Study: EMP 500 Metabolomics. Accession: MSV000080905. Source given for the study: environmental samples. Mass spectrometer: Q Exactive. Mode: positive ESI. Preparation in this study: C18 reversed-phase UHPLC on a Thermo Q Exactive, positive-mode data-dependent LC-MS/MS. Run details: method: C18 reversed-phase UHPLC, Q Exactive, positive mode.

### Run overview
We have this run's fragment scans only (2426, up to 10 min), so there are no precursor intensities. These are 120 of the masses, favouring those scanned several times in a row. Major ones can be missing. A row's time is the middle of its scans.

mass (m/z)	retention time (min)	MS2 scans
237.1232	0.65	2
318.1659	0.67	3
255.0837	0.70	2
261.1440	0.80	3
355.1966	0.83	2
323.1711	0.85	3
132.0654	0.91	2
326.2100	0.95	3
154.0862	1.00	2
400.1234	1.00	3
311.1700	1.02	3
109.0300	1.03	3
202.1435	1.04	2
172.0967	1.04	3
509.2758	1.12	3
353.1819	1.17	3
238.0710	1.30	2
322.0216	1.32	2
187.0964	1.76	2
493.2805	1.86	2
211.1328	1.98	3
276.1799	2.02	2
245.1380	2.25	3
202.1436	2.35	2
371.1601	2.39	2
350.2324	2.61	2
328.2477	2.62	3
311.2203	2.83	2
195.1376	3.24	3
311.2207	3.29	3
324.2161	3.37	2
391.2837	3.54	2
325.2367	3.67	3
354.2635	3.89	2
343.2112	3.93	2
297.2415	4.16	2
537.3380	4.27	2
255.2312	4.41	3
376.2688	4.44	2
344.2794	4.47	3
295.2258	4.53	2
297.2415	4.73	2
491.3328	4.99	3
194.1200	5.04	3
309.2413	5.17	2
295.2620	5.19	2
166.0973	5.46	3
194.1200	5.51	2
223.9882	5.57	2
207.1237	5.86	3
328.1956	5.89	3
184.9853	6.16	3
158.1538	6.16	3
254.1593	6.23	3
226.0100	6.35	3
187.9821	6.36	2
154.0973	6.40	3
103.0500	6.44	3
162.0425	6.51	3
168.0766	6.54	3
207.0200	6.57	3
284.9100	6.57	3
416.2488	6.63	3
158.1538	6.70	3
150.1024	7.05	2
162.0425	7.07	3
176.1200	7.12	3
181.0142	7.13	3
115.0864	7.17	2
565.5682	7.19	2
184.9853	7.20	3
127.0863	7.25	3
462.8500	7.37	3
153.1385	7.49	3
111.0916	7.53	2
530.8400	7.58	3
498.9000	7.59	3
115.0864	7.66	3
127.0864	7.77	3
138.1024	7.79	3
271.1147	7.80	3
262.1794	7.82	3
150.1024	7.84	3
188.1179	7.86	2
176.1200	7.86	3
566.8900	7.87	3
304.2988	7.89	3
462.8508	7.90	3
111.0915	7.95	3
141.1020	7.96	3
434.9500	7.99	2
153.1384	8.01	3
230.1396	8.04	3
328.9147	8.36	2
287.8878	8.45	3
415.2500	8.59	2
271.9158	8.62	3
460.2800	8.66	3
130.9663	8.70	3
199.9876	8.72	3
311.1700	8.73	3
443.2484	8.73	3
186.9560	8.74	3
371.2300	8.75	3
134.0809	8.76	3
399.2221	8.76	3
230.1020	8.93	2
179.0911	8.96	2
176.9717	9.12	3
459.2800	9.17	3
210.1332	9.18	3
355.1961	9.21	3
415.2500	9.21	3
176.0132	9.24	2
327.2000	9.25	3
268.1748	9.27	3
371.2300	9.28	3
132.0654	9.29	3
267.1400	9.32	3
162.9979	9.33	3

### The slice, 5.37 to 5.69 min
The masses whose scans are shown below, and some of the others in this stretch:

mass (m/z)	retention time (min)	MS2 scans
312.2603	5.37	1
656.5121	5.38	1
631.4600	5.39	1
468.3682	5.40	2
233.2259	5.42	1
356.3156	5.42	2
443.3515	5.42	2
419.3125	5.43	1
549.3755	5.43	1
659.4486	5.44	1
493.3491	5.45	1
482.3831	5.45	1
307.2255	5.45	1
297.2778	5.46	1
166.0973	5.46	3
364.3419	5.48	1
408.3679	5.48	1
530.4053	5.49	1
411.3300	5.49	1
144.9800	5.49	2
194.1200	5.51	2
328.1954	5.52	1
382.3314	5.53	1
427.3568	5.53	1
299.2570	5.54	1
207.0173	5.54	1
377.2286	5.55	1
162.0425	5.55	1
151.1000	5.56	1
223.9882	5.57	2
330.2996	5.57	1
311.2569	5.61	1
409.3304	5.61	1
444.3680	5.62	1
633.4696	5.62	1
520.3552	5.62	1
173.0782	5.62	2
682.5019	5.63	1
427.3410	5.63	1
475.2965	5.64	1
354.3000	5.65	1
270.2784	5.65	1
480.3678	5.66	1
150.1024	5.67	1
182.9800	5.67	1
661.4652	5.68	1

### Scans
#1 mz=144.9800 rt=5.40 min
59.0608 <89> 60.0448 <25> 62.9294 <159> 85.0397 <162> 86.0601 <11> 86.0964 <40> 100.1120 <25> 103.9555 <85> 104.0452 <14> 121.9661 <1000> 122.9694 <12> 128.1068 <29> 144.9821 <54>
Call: Likely inorganic or metal-containing ion. This scan alone may not settle the call. (p = 0.76)

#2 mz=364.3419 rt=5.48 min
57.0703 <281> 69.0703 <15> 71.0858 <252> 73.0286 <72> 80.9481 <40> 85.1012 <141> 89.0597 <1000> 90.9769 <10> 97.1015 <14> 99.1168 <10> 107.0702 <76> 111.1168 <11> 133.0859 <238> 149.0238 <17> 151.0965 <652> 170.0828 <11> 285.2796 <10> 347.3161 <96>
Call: Likely 2-[2-(2-tetradecoxyethoxy)ethoxy]ethanol, CCCCCCCCCCCCCCOCCOCCOCCO or a close isomer (C20H42O4, [M+NH4]+). (p = 0.71).
Peak formulas, by exact mass: 347.3161 C20H43O4+ loss of NH3; 151.0965 C6H15O4+; 107.0702 C4H11O3+; 85.1012 C6H13+; 73.0286 C3H5O2+; 71.0858 C5H11+; 57.0703 C4H9+

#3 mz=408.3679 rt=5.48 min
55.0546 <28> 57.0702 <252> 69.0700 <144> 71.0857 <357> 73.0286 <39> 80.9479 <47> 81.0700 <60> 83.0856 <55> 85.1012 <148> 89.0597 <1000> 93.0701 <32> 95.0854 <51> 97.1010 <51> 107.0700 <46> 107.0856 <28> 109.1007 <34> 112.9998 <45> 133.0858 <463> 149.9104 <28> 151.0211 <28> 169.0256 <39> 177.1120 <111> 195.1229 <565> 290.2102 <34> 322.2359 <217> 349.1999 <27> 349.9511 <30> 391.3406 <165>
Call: Tentatively 2-[2-[2-(2-tetradecoxyethoxy)ethoxy]ethoxy]ethanol, CCCCCCCCCCCCCCOCCOCCOCCOCCO or a related isomer (C22H46O5, [M+NH4]+). (p = 0.67). Likely class: Organooxygen compounds.
Peak formulas, by exact mass: 391.3406 C22H47O5+ loss of NH3; 195.1229 C8H19O5+; 107.0700 C4H11O3+; 97.1010 C7H13+; 95.0854 C7H11+; 85.1012 C6H13+; 83.0856 C6H11+; 81.0700 C6H9+; 71.0857 C5H11+; 69.0700 C5H9+; 57.0702 C4H9+

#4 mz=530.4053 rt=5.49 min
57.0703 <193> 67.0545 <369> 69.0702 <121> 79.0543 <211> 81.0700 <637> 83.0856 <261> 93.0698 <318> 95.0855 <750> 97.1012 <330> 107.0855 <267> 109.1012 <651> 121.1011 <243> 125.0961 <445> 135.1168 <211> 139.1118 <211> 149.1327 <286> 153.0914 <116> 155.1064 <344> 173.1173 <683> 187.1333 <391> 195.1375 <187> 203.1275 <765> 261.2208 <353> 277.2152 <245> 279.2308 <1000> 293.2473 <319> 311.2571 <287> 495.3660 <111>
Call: Best ion formula, uncertain: C29H56NO7+. Another ion of the same compound would help confirm this. (p = 0.67).
Peak formulas, by exact mass: 495.3660 C29H51O6+ loss of H2O + NH3; 311.2571 C19H35O3+; 293.2473 C19H33O2+; 279.2308 C18H31O2+; 277.2152 C18H29O2+; 261.2208 C18H29O+; 203.1275 C10H19O4+; 195.1375 C12H19O2+; 187.1333 C10H19O3+; 173.1173 C9H17O3+; 155.1064 C9H15O2+; 153.0914 C9H13O2+; 149.1327 C11H17+; 139.1118 C9H15O+; 135.1168 C10H15+; 125.0961 C8H13O+; 121.1011 C9H13+; 109.1012 C8H13+; 107.0855 C8H11+; 97.1012 C7H13+; 95.0855 C7H11+; 93.0698 C7H9+; 83.0856 C6H11+; 81.0700 C6H9+; 79.0543 C6H7+; 69.0702 C5H9+; 67.0545 C5H7+; 57.0703 C4H9+

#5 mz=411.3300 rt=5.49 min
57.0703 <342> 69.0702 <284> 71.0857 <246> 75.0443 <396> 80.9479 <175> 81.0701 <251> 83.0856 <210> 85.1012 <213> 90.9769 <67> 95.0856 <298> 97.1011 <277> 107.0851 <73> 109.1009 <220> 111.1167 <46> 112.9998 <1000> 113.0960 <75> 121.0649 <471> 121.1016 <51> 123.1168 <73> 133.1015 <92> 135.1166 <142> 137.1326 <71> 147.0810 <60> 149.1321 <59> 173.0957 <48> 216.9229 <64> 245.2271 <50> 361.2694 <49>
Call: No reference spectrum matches. Formula: undetermined. Small ions: 149.1321 C11H17+, 137.1326 C10H17+, 135.1166 C10H15+, 133.1015 C10H13+, 123.1168 C9H15+, 121.1016 C9H13+, 121.0649 C8H9O+, 109.1009 C8H13+, 107.0851 C8H11+, 97.1011 C7H13+, 95.0856 C7H11+, 85.1012 C6H13+, 83.0856 C6H11+, 81.0701 C6H9+, 75.0443 C3H7O2+, 71.0857 C5H11+, 69.0702 C5H9+, 57.0703 C4H9+.

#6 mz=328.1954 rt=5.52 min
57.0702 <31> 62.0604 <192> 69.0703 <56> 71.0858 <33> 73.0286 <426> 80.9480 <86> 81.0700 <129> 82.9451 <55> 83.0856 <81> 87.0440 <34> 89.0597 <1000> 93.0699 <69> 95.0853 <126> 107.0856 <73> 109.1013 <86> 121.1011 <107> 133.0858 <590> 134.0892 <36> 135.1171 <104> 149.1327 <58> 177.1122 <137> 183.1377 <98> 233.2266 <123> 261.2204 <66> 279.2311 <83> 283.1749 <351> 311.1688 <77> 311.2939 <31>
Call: [M+NH4]+ of C13H26O8; best candidate, uncertain: O=COCCOCCOCCOCCOCCOCCO. This scan alone may not settle the call. (p = 0.67).
Structure candidates for C13H26O8 [M+NH4]+, most likely first: 0.67 O=COCCOCCOCCOCCOCCOCCO; 0.33 none of these
Peak formulas, by exact mass: 311.1688 C13H27O8+ loss of NH3; 283.1749 C12H27O7+ loss of CH3NO; 183.1377 C11H19O2+; 177.1122 C8H17O4+; 149.1327 C11H17+; 135.1171 C10H15+; 133.0858 C6H13O3+; 121.1011 C9H13+; 109.1013 C8H13+; 107.0856 C8H11+; 95.0853 C7H11+; 93.0699 C7H9+; 89.0597 C4H9O2+; 83.0856 C6H11+; 81.0700 C6H9+; 73.0286 C3H5O2+; 69.0703 C5H9+

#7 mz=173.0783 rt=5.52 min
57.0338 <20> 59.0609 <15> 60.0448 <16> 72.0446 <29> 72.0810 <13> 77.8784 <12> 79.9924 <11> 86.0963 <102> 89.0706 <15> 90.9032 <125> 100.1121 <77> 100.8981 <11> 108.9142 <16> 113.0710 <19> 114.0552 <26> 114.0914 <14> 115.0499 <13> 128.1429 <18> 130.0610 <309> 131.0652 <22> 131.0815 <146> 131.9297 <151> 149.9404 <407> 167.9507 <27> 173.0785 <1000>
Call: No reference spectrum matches. Formula: undetermined. Small ions: 131.0815 C5H11N2O2+, 114.0552 C5H8NO2+.

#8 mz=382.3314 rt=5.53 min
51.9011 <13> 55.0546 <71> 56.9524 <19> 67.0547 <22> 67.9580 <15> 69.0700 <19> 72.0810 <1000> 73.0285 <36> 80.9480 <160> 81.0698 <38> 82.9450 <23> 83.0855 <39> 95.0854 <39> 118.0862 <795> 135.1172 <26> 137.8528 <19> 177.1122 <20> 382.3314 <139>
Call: A weak lead: FA 18:1 amide of valine, C23H43NO3, [M+H]+. (p = 0.59).
Peak formulas, by exact mass: 382.3314 precursor; 118.0862 C5H12NO2+; 72.0810 C4H10N+; 55.0546 C4H7+

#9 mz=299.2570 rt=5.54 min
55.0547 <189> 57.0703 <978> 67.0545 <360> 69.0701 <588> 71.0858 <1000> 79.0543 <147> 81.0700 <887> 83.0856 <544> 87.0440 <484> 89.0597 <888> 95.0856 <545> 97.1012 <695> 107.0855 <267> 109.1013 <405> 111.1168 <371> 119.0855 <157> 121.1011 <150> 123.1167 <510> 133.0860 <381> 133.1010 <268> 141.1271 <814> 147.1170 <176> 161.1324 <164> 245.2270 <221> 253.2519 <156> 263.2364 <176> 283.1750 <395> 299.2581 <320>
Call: Likely formula C18H34O3 ([M+H]+, ion C18H35O3+). (p = 0.79).
Structure candidates for C18H34O3 [M+H]+, most likely first: 0.06 FA 18:1+1O, CCCCCCCCC1OC1CCCCCCCC(=O)O; 0.04 10-Oxooctadecanoic acid, CCCCCCCCC(=O)CCCCCCCCC(=O)O; 0.90 none of these
Peak formulas, by exact mass: 299.2581 precursor; 263.2364 C18H31O+ loss of 2 H2O; 253.2519 C17H33O+ loss of CH2O2; 245.2270 C18H29+ loss of 3 H2O; 161.1324 C12H17+; 147.1170 C11H15+; 141.1271 C9H17O+; 133.1010 C10H13+; 123.1167 C9H15+; 121.1011 C9H13+; 119.0855 C9H11+; 111.1168 C8H15+; 109.1013 C8H13+; 107.0855 C8H11+; 97.1012 C7H13+; 95.0856 C7H11+; 87.0440 C4H7O2+; 83.0856 C6H11+; 81.0700 C6H9+; 79.0543 C6H7+; 71.0858 C5H11+; 69.0701 C5H9+; 67.0545 C5H7+; 57.0703 C4H9+; 55.0547 C4H7+

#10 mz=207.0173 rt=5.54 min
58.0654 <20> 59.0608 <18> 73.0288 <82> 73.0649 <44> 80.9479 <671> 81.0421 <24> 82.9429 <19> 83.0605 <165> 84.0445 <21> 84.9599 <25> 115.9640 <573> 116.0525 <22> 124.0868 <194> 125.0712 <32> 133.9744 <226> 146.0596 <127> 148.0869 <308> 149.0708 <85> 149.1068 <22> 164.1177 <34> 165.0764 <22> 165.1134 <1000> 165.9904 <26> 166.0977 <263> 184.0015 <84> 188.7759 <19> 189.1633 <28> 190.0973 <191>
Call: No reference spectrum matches. Formula: undetermined. Small ions: 83.0605 C4H7N2+, 73.0288 C3H5O2+.

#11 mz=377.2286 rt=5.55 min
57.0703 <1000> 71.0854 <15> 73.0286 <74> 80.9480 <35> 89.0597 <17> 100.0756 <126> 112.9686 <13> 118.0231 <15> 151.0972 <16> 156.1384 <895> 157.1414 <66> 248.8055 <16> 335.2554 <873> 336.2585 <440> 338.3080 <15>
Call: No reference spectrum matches. Formula: undetermined. Small ions: 156.1384 C9H18NO+, 73.0286 C3H5O2+, 57.0703 C4H9+.

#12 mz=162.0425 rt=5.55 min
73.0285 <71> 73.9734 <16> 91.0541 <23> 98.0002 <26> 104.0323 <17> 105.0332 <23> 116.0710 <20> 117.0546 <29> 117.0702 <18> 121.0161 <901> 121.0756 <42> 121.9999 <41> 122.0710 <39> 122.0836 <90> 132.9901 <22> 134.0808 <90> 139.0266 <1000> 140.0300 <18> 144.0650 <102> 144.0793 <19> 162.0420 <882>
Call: Likely calcium adduct ion: CaC2H10N4O2+. (p = 0.67)

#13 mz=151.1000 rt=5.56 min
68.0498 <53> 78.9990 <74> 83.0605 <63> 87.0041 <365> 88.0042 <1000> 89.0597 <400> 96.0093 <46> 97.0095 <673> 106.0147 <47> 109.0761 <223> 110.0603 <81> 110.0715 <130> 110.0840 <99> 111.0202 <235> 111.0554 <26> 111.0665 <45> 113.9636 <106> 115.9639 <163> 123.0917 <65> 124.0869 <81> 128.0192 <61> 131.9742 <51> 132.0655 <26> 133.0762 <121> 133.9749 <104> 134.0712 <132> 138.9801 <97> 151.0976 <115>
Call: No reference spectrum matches. Formula: undetermined. Small ions: 110.0603 C6H8NO+, 68.0498 C4H6N+.

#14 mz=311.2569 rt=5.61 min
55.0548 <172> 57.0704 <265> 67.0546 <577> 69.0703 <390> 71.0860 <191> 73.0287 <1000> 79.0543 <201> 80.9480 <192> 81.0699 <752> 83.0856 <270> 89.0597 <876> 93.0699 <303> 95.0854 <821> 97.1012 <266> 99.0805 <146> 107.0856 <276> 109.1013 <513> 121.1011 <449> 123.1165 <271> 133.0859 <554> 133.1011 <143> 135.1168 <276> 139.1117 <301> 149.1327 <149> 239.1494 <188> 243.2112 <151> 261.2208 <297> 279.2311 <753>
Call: Best ion formula, uncertain: C19H35O3+. (p = 0.89).
Peak formulas, by exact mass: 279.2311 C18H31O2+ loss of CH4O; 261.2208 C18H29O+; 243.2112 C18H27+; 149.1327 C11H17+; 139.1117 C9H15O+; 135.1168 C10H15+; 133.1011 C10H13+; 123.1165 C9H15+; 121.1011 C9H13+; 109.1013 C8H13+; 107.0856 C8H11+; 99.0805 C6H11O+; 97.1012 C7H13+; 95.0854 C7H11+; 93.0699 C7H9+; 83.0856 C6H11+; 81.0699 C6H9+; 79.0543 C6H7+; 73.0287 C3H5O2+; 71.0860 C5H11+; 69.0703 C5H9+; 67.0546 C5H7+; 57.0704 C4H9+; 55.0548 C4H7+

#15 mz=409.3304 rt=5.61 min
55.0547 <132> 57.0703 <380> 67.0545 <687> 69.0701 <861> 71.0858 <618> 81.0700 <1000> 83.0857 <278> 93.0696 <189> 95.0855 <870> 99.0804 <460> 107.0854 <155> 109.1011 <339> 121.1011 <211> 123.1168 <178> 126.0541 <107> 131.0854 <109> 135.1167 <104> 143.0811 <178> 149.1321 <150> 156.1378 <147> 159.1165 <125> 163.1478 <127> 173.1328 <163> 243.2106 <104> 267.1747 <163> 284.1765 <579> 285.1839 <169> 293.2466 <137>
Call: Likely formula C25H46O5 ([M+H-H2O]+, ion C25H45O4+). (p = 0.77).
Peak formulas, by exact mass: 293.2466 C19H33O2+; 173.1328 C13H17+; 163.1478 C12H19+; 159.1165 C12H15+; 149.1321 C11H17+; 135.1167 C10H15+; 131.0854 C10H11+; 123.1168 C9H15+; 121.1011 C9H13+; 109.1011 C8H13+; 107.0854 C8H11+; 99.0804 C6H11O+; 95.0855 C7H11+; 93.0696 C7H9+; 83.0857 C6H11+; 81.0700 C6H9+; 71.0858 C5H11+; 69.0701 C5H9+; 67.0545 C5H7+; 57.0703 C4H9+; 55.0547 C4H7+

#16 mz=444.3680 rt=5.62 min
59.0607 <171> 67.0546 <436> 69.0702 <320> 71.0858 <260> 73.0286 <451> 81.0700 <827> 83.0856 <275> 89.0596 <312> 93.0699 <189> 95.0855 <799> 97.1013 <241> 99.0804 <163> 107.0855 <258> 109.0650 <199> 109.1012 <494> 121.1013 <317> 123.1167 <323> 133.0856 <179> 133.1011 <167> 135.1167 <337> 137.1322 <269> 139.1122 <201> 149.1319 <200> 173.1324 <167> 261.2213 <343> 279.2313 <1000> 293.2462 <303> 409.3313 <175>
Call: Appears at about the same time as scan 15, and together they fit one molecule, C25H46O5, as [M+H-H2O]+ there and [M+NH4]+ here. That would make the ion C25H50NO5+.
Peak formulas, by exact mass: 409.3313 C25H45O4+ loss of H2O + NH3; 173.1324 C13H17+; 149.1319 C11H17+; 139.1122 C9H15O+; 137.1322 C10H17+; 135.1167 C10H15+; 133.1011 C10H13+; 123.1167 C9H15+; 121.1013 C9H13+; 109.1012 C8H13+; 109.0650 C7H9O+; 107.0855 C8H11+; 99.0804 C6H11O+; 97.1013 C7H13+; 95.0855 C7H11+; 93.0699 C7H9+; 83.0856 C6H11+; 81.0700 C6H9+; 73.0286 C3H5O2+; 71.0858 C5H11+; 69.0702 C5H9+; 67.0546 C5H7+

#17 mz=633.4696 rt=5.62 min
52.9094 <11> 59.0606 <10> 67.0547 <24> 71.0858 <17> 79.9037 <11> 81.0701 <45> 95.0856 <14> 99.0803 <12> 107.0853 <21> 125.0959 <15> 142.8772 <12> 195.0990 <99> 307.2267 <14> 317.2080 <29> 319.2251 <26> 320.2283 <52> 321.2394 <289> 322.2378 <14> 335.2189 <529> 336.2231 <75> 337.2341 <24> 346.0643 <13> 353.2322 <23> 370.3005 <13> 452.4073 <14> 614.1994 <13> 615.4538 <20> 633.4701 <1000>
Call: Likely formula C36H66O7 ([M+Na]+, ion C36H66NaO7+). (p = 0.82). Likely class: Fatty Acyls.
Structure candidates for C36H66O7 [M+Na]+, most likely first: 0.15 CCCCCC=CCC(O)C(O)CCCCCCCC(=O)OOC(=O)CCCCCCCC=CCC(O)CCCCCC (in silico); 0.06 CCCCCCC(O)CC=CCCCCCCCC(=O)OOOC(=O)CCCCCCCC=CCC(O)CCCCCC; 0.79 none of these
Peak formulas, by exact mass: 633.4701 precursor; 353.2322 C20H33O5+; 337.2341 C18H34NaO4+; 335.2189 C18H32NaO4+; 321.2394 C18H34NaO3+; 317.2080 C18H30NaO3+; 195.0990 C9H16NaO3+; 107.0853 C8H11+; 81.0701 C6H9+; 67.0547 C5H7+

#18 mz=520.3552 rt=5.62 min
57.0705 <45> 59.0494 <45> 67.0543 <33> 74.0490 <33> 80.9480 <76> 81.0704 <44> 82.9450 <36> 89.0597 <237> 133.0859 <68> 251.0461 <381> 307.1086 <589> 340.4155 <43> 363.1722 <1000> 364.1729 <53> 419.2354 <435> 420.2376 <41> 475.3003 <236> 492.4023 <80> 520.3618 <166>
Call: [M+NH4]+ of C30H47O4P; best candidate, uncertain: bis(2,4-ditert-butylphenyl) ethyl phosphate, CCOP(=O)(Oc1ccc(C(C)(C)C)cc1C(C)(C)C)Oc1ccc(C(C)(C)C)cc1C(C)(C)C. (p = 0.64).
Structure candidates for C30H47O4P [M+NH4]+, most likely first: 0.64 bis(2,4-ditert-butylphenyl) ethyl phosphate, CCOP(=O)(Oc1ccc(C(C)(C)C)cc1C(C)(C)C)Oc1ccc(C(C)(C)C)cc1C(C)(C)C; 0.36 none of these
Peak formulas, by exact mass: 419.2354 C24H36O4P+; 363.1722 C20H28O4P+; 307.1086 C16H20O4P+; 251.0461 C12H12O4P+; 81.0704 C6H9+; 59.0494 C3H7O+; 57.0705 C4H9+

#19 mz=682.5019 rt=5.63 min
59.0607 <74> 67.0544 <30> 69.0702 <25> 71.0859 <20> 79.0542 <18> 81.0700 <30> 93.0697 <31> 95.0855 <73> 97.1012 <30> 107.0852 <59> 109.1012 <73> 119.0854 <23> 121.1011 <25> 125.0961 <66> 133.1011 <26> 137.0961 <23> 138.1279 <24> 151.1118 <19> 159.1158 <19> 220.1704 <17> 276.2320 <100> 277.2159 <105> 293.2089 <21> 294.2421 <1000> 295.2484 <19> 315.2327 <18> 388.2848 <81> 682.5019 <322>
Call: Best ion formula, uncertain: C42H68NO6+. (p = 0.53).
Peak formulas, by exact mass: 682.5019 precursor; 388.2848 C24H38NO3+; 294.2421 C18H32NO2+; 277.2159 C18H29O2+; 276.2320 C18H30NO+; 125.0961 C8H13O+; 109.1012 C8H13+; 107.0852 C8H11+; 95.0855 C7H11+

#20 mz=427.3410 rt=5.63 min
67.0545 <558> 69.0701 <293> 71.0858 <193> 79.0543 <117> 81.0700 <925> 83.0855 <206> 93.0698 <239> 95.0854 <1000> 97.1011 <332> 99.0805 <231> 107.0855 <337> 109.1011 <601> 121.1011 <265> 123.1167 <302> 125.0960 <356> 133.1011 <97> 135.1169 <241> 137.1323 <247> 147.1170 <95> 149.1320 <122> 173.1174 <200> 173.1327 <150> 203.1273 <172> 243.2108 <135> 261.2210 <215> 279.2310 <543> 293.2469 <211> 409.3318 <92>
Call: Elutes with scan 15, and the two masses fit one molecule, C25H46O5, as [M+H-H2O]+ there and [M+H]+ here. The ion is then C25H47O5+.
Peak formulas, by exact mass: 409.3318 C25H45O4+ loss of H2O; 293.2469 C19H33O2+; 279.2310 C18H31O2+; 203.1273 C10H19O4+; 173.1327 C13H17+; 173.1174 C9H17O3+; 149.1320 C11H17+; 147.1170 C11H15+; 137.1323 C10H17+; 135.1169 C10H15+; 133.1011 C10H13+; 125.0960 C8H13O+; 123.1167 C9H15+; 121.1011 C9H13+; 109.1011 C8H13+; 107.0855 C8H11+; 99.0805 C6H11O+; 97.1011 C7H13+; 95.0854 C7H11+; 93.0698 C7H9+; 83.0855 C6H11+; 81.0700 C6H9+; 79.0543 C6H7+; 71.0858 C5H11+; 69.0701 C5H9+; 67.0545 C5H7+

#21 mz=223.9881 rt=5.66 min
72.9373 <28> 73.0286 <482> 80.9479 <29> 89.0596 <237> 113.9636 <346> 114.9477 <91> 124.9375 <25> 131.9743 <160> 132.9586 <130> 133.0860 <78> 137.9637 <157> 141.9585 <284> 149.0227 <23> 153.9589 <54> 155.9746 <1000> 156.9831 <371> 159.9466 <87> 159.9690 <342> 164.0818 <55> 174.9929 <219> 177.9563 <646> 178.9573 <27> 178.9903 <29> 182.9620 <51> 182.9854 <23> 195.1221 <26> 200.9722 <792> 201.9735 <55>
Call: Likely inorganic or metal-containing ion. (p = 0.80)

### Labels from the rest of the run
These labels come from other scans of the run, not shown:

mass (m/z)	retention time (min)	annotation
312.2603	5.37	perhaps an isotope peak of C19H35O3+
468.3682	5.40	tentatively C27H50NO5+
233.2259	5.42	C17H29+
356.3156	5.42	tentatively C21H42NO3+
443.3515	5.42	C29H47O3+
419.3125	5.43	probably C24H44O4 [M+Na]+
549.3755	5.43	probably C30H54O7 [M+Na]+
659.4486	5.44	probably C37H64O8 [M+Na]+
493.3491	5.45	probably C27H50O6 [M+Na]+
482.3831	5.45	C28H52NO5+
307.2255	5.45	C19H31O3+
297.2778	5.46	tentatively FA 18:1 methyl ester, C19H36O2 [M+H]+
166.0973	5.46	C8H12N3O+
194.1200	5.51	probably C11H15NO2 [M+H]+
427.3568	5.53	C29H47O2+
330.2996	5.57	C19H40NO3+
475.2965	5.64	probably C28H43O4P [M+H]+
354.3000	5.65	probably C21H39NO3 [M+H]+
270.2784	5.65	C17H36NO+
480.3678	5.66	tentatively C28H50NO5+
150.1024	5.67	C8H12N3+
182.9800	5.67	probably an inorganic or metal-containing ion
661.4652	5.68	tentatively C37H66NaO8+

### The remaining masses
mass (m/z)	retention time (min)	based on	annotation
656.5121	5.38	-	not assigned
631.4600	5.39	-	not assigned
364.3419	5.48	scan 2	likely 2-[2-(2-tetradecoxyethoxy)ethoxy]ethanol or an isomer, C20H42O4 [M+NH4]+, usually a lab contaminant
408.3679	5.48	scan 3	tentatively 2-[2-[2-(2-tetradecoxyethoxy)ethoxy]ethoxy]ethanol or an isomer, C22H46O5 [M+NH4]+, usually a lab contaminant
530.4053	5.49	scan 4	tentatively C29H56NO7+
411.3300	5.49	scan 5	not assigned
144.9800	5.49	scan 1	probably an inorganic or metal-containing ion
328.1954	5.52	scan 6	tentatively O=COCCOCCOCCOCCOCCOCCO, C13H26O8 [M+NH4]+, usually a lab contaminant
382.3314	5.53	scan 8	tentatively FA 18:1 amide of valine, C23H43NO3 [M+H]+
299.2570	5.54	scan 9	probably C18H34O3 [M+H]+
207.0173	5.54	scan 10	not assigned
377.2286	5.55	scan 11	not assigned
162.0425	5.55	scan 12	probably a calcium adduct ion
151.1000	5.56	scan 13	not assigned
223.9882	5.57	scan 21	probably an inorganic or metal-containing ion
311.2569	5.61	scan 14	tentatively C19H35O3+
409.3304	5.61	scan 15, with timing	probably [M+H-H2O]+ of the molecule that gives 444.3680 (C25H46O5)
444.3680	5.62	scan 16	probably C25H46O5 [M+NH4]+
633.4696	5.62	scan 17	probably C36H66O7 [M+Na]+
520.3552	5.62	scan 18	tentatively bis(2,4-ditert-butylphenyl) ethyl phosphate, C30H47O4P [M+NH4]+, usually a lab contaminant
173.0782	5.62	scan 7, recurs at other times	not assigned (perhaps background, or a peak's tail)
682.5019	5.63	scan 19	tentatively C42H68NO6+
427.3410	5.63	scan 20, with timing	probably [M+H]+ of the molecule that gives 444.3680 (C25H46O5)

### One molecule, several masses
- At 5.62 min, 3 masses probably come from one molecule, C25H46O5: 444.3680 [M+NH4]+, 427.3410 [M+H]+ and 409.3304 [M+H-H2O]+.